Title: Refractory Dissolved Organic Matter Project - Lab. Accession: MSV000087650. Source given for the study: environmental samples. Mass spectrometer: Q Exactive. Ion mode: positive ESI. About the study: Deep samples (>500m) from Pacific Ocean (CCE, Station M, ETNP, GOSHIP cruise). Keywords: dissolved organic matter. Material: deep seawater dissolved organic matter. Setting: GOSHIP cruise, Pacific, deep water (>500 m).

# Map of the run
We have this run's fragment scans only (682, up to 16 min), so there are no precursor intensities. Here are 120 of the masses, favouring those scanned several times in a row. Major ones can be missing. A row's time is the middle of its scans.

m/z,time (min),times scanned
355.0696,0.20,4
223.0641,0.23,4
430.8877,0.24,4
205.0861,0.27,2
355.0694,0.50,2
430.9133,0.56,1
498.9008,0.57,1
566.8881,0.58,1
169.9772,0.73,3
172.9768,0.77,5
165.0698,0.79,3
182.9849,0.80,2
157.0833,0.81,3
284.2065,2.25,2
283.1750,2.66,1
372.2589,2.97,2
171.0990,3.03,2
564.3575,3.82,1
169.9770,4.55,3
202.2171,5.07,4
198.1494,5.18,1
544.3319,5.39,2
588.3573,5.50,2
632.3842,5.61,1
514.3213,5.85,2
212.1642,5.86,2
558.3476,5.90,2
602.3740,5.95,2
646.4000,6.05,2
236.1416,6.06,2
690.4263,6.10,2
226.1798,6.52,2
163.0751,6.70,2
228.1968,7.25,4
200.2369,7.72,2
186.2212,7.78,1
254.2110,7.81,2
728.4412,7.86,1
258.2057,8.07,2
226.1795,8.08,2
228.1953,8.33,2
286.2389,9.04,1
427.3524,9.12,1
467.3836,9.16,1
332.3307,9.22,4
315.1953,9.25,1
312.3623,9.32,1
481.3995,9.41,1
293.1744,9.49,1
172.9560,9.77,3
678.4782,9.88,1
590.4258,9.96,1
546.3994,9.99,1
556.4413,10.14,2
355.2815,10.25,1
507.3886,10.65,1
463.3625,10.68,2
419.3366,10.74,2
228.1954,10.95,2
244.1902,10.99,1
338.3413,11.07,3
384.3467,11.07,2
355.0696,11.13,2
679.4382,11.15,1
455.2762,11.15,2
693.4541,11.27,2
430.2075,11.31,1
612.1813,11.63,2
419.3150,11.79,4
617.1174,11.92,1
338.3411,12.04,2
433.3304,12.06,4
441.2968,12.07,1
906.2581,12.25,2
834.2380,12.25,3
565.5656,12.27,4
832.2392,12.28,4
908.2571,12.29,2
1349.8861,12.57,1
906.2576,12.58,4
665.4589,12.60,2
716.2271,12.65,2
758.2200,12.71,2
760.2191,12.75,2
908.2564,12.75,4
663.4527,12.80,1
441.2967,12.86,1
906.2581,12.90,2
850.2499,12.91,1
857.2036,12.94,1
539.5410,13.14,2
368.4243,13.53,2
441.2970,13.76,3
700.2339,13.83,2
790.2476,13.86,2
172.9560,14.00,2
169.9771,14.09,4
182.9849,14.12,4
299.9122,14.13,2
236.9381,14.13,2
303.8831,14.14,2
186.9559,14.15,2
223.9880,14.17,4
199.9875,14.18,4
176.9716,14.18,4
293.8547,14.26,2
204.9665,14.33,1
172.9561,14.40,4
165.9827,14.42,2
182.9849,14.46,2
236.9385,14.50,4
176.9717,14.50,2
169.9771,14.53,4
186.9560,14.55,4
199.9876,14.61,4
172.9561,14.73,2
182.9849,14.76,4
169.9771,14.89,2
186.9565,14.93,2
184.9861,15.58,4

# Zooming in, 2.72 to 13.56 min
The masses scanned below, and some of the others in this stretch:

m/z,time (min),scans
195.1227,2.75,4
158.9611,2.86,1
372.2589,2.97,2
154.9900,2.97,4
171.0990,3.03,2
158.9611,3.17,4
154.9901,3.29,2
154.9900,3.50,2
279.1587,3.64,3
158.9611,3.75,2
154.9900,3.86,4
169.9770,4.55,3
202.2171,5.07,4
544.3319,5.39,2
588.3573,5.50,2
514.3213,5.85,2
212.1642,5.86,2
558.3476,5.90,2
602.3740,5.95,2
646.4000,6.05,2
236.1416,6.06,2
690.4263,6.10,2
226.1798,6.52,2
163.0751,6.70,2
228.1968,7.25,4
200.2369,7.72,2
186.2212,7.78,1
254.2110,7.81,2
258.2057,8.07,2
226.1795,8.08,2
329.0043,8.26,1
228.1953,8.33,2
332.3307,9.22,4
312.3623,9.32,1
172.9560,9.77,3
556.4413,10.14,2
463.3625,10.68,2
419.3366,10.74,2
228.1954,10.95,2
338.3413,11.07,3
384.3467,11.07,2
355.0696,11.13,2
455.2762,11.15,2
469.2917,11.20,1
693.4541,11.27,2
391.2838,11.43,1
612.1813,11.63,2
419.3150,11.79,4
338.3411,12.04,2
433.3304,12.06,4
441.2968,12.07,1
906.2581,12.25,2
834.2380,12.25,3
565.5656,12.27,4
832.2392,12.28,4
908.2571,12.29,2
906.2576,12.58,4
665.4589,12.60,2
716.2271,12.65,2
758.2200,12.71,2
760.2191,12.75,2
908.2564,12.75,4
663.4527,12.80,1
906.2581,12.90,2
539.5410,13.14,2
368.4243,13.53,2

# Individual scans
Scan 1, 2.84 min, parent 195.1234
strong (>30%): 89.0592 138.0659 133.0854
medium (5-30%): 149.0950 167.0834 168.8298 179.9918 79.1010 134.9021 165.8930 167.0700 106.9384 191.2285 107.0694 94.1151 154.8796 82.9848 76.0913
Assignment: By mass alone: 138.0659 C6H8N3O+, 133.0854 C6H13O3+, 107.0694 C4H11O3+, 89.0592 C4H9O2+. Commonly read as 133.0854 (polyethylene glycol unit), 89.0592 (polyethylene glycol unit), though other structures fit.

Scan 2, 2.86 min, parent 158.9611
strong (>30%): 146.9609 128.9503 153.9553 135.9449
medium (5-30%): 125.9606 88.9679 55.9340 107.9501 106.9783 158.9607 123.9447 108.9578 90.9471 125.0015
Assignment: Likely inorganic or metal-containing ion. Confidence 0.80.

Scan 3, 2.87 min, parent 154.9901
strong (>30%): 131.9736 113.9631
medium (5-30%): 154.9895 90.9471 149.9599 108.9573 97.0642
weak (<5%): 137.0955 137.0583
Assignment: Likely inorganic or metal-containing ion. Confidence 0.80.

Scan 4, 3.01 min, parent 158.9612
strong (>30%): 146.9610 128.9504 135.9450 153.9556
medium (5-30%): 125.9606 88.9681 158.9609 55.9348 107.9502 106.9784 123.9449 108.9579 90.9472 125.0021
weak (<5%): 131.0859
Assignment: Likely inorganic or metal-containing ion. Confidence 0.80.

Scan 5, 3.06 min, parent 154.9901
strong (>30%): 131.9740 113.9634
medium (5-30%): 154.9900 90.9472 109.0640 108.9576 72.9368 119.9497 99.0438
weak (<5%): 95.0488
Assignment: Likely inorganic or metal-containing ion. Confidence 0.80.

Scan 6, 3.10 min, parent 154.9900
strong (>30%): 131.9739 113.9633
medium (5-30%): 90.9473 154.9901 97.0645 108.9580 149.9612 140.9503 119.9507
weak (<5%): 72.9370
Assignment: Likely inorganic or metal-containing ion. Confidence 0.80.

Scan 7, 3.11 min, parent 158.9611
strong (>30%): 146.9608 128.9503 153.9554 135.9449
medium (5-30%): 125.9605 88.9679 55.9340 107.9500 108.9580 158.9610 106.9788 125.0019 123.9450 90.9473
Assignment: Likely inorganic or metal-containing ion. Confidence 0.80.

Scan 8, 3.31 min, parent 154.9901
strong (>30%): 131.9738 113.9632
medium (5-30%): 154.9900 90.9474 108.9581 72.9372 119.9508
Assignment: Likely inorganic or metal-containing ion. Confidence 0.80.

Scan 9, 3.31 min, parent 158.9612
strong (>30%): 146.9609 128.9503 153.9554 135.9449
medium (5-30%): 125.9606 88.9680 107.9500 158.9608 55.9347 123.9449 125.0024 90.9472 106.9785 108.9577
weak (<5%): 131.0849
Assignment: Likely inorganic or metal-containing ion. Confidence 0.80.

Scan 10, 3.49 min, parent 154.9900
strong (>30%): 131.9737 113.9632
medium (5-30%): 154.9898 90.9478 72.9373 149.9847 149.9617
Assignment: Likely inorganic or metal-containing ion. Confidence 0.80.

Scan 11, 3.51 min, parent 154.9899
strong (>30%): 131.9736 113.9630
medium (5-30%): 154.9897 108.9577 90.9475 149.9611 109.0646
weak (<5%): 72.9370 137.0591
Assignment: Likely inorganic or metal-containing ion. Confidence 0.80.

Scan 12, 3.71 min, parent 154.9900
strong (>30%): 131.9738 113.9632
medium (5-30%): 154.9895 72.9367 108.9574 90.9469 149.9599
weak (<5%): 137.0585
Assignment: Likely inorganic or metal-containing ion. Confidence 0.80.

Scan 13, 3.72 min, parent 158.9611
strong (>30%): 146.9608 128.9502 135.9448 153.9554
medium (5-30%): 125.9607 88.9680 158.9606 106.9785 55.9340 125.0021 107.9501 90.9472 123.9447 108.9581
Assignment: Likely inorganic or metal-containing ion. Confidence 0.80.

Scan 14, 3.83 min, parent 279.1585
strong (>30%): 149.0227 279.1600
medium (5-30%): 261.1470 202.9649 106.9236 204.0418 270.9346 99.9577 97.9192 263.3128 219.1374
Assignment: Likely formula C16H22O4 ([M+H]+, ion C16H23O4+). Confidence 0.74.
Ranked candidates for C16H22O4 [M+H]+: Octyl hydrogen phthalate, CCCCCCCCOC(=O)c1ccccc1C(=O)O (0.18); Diisobutyl phthalate, CC(C)COC(=O)c1ccccc1C(=O)OCC(C)C (0.04); not listed (0.78)
Fragment ions: 279.1600 = precursor; 261.1470 = C16H21O3+ (loss of H2O); 219.1374 = C14H19O2+ (loss of C2H4O2); 149.0227 = C8H5O3+

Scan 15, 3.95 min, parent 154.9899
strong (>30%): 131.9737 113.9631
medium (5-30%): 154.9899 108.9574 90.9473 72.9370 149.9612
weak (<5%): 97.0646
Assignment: Likely inorganic or metal-containing ion. Confidence 0.80.

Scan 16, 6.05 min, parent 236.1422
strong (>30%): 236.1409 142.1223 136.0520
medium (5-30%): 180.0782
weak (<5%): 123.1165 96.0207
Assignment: Precursor loses C4H8 to 180.0782. By mass alone: 142.1223 C8H16NO+.

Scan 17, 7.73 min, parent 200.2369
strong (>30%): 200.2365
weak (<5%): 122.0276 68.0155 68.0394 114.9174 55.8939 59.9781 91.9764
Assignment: Best ion formula, uncertain: C13H30N+.

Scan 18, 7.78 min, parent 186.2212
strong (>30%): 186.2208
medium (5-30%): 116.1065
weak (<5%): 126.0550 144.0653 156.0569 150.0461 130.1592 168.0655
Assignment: Best ion formula, uncertain: C12H28N+.

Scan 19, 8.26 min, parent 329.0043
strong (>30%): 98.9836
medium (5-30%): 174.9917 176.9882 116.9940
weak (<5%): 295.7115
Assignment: Best ion formula, uncertain: C9H19Cl3O4P+. What was isolated is the M+2 isotope of that ion. Confidence 0.55.

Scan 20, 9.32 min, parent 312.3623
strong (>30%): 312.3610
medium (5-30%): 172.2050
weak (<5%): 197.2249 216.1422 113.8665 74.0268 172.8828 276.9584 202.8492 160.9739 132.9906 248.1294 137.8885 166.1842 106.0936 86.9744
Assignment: Best ion formula, uncertain: C21H46N+.

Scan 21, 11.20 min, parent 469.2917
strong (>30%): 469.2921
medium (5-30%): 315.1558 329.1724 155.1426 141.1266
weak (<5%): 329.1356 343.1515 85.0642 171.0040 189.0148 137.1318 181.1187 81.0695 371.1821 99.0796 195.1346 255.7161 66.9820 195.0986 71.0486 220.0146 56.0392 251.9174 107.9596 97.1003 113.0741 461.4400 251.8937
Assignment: Best ion formula, uncertain: C27H42NaO5+. Confidence 0.51.
Fragment ions: 469.2921 = precursor; 371.1821 = C20H28NaO5+ (loss of C7H14); 343.1515 = C18H24NaO5+; 329.1356 = C17H22NaO5+; 315.1558 = C17H24NaO4+; 195.1346 = C10H20NaO2+; 195.0986 = C9H16NaO3+; 189.0148 = C8H6NaO4+; 181.1187 = C9H18NaO2+; 155.1426 = C10H19O+; 141.1266 = C9H17O+; 137.1318 = C10H17+; 99.0796 = C6H11O+; 97.1003 = C7H13+; 85.0642 = C5H9O+; 81.0695 = C6H9+; 71.0486 = C4H7O+

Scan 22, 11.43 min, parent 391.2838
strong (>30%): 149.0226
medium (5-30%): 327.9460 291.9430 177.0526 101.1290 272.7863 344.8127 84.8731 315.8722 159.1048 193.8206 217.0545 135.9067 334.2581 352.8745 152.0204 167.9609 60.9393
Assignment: [M+H]+ of C24H38O4; a weak lead is Dioctyl Phthalate, CCCCCCCCOC(=O)c1ccccc1C(=O)OCCCCCCCC or something close to it. Confidence 0.60. Class: Benzene and substituted derivatives.
Ranked candidates for C24H38O4 [M+H]+: Dioctyl Phthalate, CCCCCCCCOC(=O)c1ccccc1C(=O)OCCCCCCCC (0.04); Diisooctyl phthalate, CC(C)CCCCCOC(=O)c1ccccc1C(=O)OCCCCCC(C)C (0.03); Di-n-2-propylpentylphthalate, CCCC(CCC)COC(=O)c1ccccc1C(=O)OCC(CCC)CCC (0.03); not listed (0.90)
Fragment ions: 149.0226 = C8H5O3+

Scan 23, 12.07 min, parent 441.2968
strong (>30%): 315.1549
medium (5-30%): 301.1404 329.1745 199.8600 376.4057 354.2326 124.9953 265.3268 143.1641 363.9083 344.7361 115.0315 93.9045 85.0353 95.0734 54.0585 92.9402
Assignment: Likely formula C26H42O4 ([M+Na]+, ion C26H42NaO4+). Confidence 0.76.
Fragment ions: 315.1549 = C17H24NaO4+; 301.1404 = C16H22NaO4+

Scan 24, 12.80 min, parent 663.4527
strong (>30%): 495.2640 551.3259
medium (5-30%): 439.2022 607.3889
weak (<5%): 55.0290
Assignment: Likely Tris(2,4-di-tert-butylphenyl)phosphate, CC(C)(C)c1ccc(OP(=O)(Oc2ccc(C(C)(C)C)cc2C(C)(C)C)Oc2ccc(C(C)(C)C)cc2C(C)(C)C)c(C(C)(C)C)c1 (C42H63O4P, [M+H]+). Confidence 0.78. Class: Organic phosphoric acids and derivatives.
Ranked candidates for C42H63O4P [M+H]+: Tris(2,4-di-tert-butylphenyl)phosphate, CC(C)(C)c1ccc(OP(=O)(Oc2ccc(C(C)(C)C)cc2C(C)(C)C)Oc2ccc(C(C)(C)C)cc2C(C)(C)C)c(C(C)(C)C)c1 (0.78); tris(3,5-ditert-butylphenyl) phosphate, CC(C)(C)c1cc(OP(=O)(Oc2cc(C(C)(C)C)cc(C(C)(C)C)c2)Oc2cc(C(C)(C)C)cc(C(C)(C)C)c2)cc(C(C)(C)C)c1 (0.04); not listed (0.18)
Fragment ions: 607.3889 = C38H56O4P+ (loss of C4H8); 551.3259 = C34H48O4P+; 495.2640 = C30H40O4P+; 439.2022 = C26H32O4P+

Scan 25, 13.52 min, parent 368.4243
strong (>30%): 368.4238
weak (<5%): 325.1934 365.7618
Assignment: Composition C25H54N+; not identified further. This scan alone may not settle the call.

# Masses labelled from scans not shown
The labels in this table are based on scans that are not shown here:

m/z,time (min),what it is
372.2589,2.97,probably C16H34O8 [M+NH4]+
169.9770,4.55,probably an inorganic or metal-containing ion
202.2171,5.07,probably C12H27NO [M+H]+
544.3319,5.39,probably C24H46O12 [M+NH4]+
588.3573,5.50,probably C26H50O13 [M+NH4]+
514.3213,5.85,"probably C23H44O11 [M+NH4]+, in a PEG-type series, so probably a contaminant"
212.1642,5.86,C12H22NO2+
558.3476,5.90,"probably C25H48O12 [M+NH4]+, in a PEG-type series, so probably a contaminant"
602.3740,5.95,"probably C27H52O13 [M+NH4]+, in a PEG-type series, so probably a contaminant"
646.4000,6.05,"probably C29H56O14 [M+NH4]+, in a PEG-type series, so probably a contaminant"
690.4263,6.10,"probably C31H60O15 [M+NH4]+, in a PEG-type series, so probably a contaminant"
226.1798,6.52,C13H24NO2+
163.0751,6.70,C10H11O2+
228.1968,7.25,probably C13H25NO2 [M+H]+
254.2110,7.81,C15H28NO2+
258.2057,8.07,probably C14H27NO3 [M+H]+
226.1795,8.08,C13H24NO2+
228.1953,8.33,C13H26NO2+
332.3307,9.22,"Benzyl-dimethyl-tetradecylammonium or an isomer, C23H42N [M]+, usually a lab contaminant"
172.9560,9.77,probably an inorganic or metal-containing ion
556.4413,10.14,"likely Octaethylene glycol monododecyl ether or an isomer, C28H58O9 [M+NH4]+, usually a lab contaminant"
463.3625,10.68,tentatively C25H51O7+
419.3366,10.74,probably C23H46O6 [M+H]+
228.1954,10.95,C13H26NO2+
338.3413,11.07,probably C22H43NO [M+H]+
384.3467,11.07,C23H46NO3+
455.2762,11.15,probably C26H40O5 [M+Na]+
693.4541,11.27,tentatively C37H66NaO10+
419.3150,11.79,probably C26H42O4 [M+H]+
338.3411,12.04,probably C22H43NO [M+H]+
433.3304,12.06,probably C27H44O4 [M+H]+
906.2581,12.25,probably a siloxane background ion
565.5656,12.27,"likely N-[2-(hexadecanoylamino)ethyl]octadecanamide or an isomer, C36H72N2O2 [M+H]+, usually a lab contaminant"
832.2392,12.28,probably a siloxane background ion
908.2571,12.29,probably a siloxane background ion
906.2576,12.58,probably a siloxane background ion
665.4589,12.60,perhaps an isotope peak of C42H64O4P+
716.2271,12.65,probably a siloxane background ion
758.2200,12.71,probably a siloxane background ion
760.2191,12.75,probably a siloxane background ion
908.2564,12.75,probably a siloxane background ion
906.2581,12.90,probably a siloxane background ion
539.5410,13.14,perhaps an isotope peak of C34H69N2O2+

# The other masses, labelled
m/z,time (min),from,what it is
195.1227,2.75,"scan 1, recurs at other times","not assigned (perhaps background, or a peak's tail)"
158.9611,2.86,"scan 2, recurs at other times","probably an inorganic or metal-containing ion (perhaps background, or a peak's tail)"
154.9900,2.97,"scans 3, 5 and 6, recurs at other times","probably an inorganic or metal-containing ion (perhaps background, or a peak's tail)"
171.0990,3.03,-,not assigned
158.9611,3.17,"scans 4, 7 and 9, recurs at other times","probably an inorganic or metal-containing ion (perhaps background, or a peak's tail)"
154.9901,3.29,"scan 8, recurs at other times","probably an inorganic or metal-containing ion (perhaps background, or a peak's tail)"
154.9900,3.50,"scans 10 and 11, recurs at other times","probably an inorganic or metal-containing ion (perhaps background, or a peak's tail)"
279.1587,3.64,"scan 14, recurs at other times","probably C16H22O4 [M+H]+ (perhaps background, or a peak's tail)"
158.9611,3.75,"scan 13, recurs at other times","probably an inorganic or metal-containing ion (perhaps background, or a peak's tail)"
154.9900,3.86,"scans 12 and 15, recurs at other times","probably an inorganic or metal-containing ion (perhaps background, or a peak's tail)"
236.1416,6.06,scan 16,not assigned
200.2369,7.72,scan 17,tentatively C13H30N+
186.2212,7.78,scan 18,tentatively C12H28N+
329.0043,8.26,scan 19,perhaps an isotope peak of C9H19Cl3O4P+
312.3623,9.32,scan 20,tentatively C21H46N+
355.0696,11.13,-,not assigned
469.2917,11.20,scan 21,tentatively C27H42NaO5+
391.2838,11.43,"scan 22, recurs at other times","tentatively Dioctyl Phthalate or an isomer, C24H38O4 [M+H]+, usually a lab contaminant (perhaps background, or a peak's tail)"
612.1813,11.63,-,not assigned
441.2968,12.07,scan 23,probably C26H42O4 [M+Na]+
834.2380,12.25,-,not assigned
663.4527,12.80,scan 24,"likely Tris(2,4-di-tert-butylphenyl)phosphate, C42H63O4P [M+H]+, usually a lab contaminant"
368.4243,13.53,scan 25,probably C25H54N+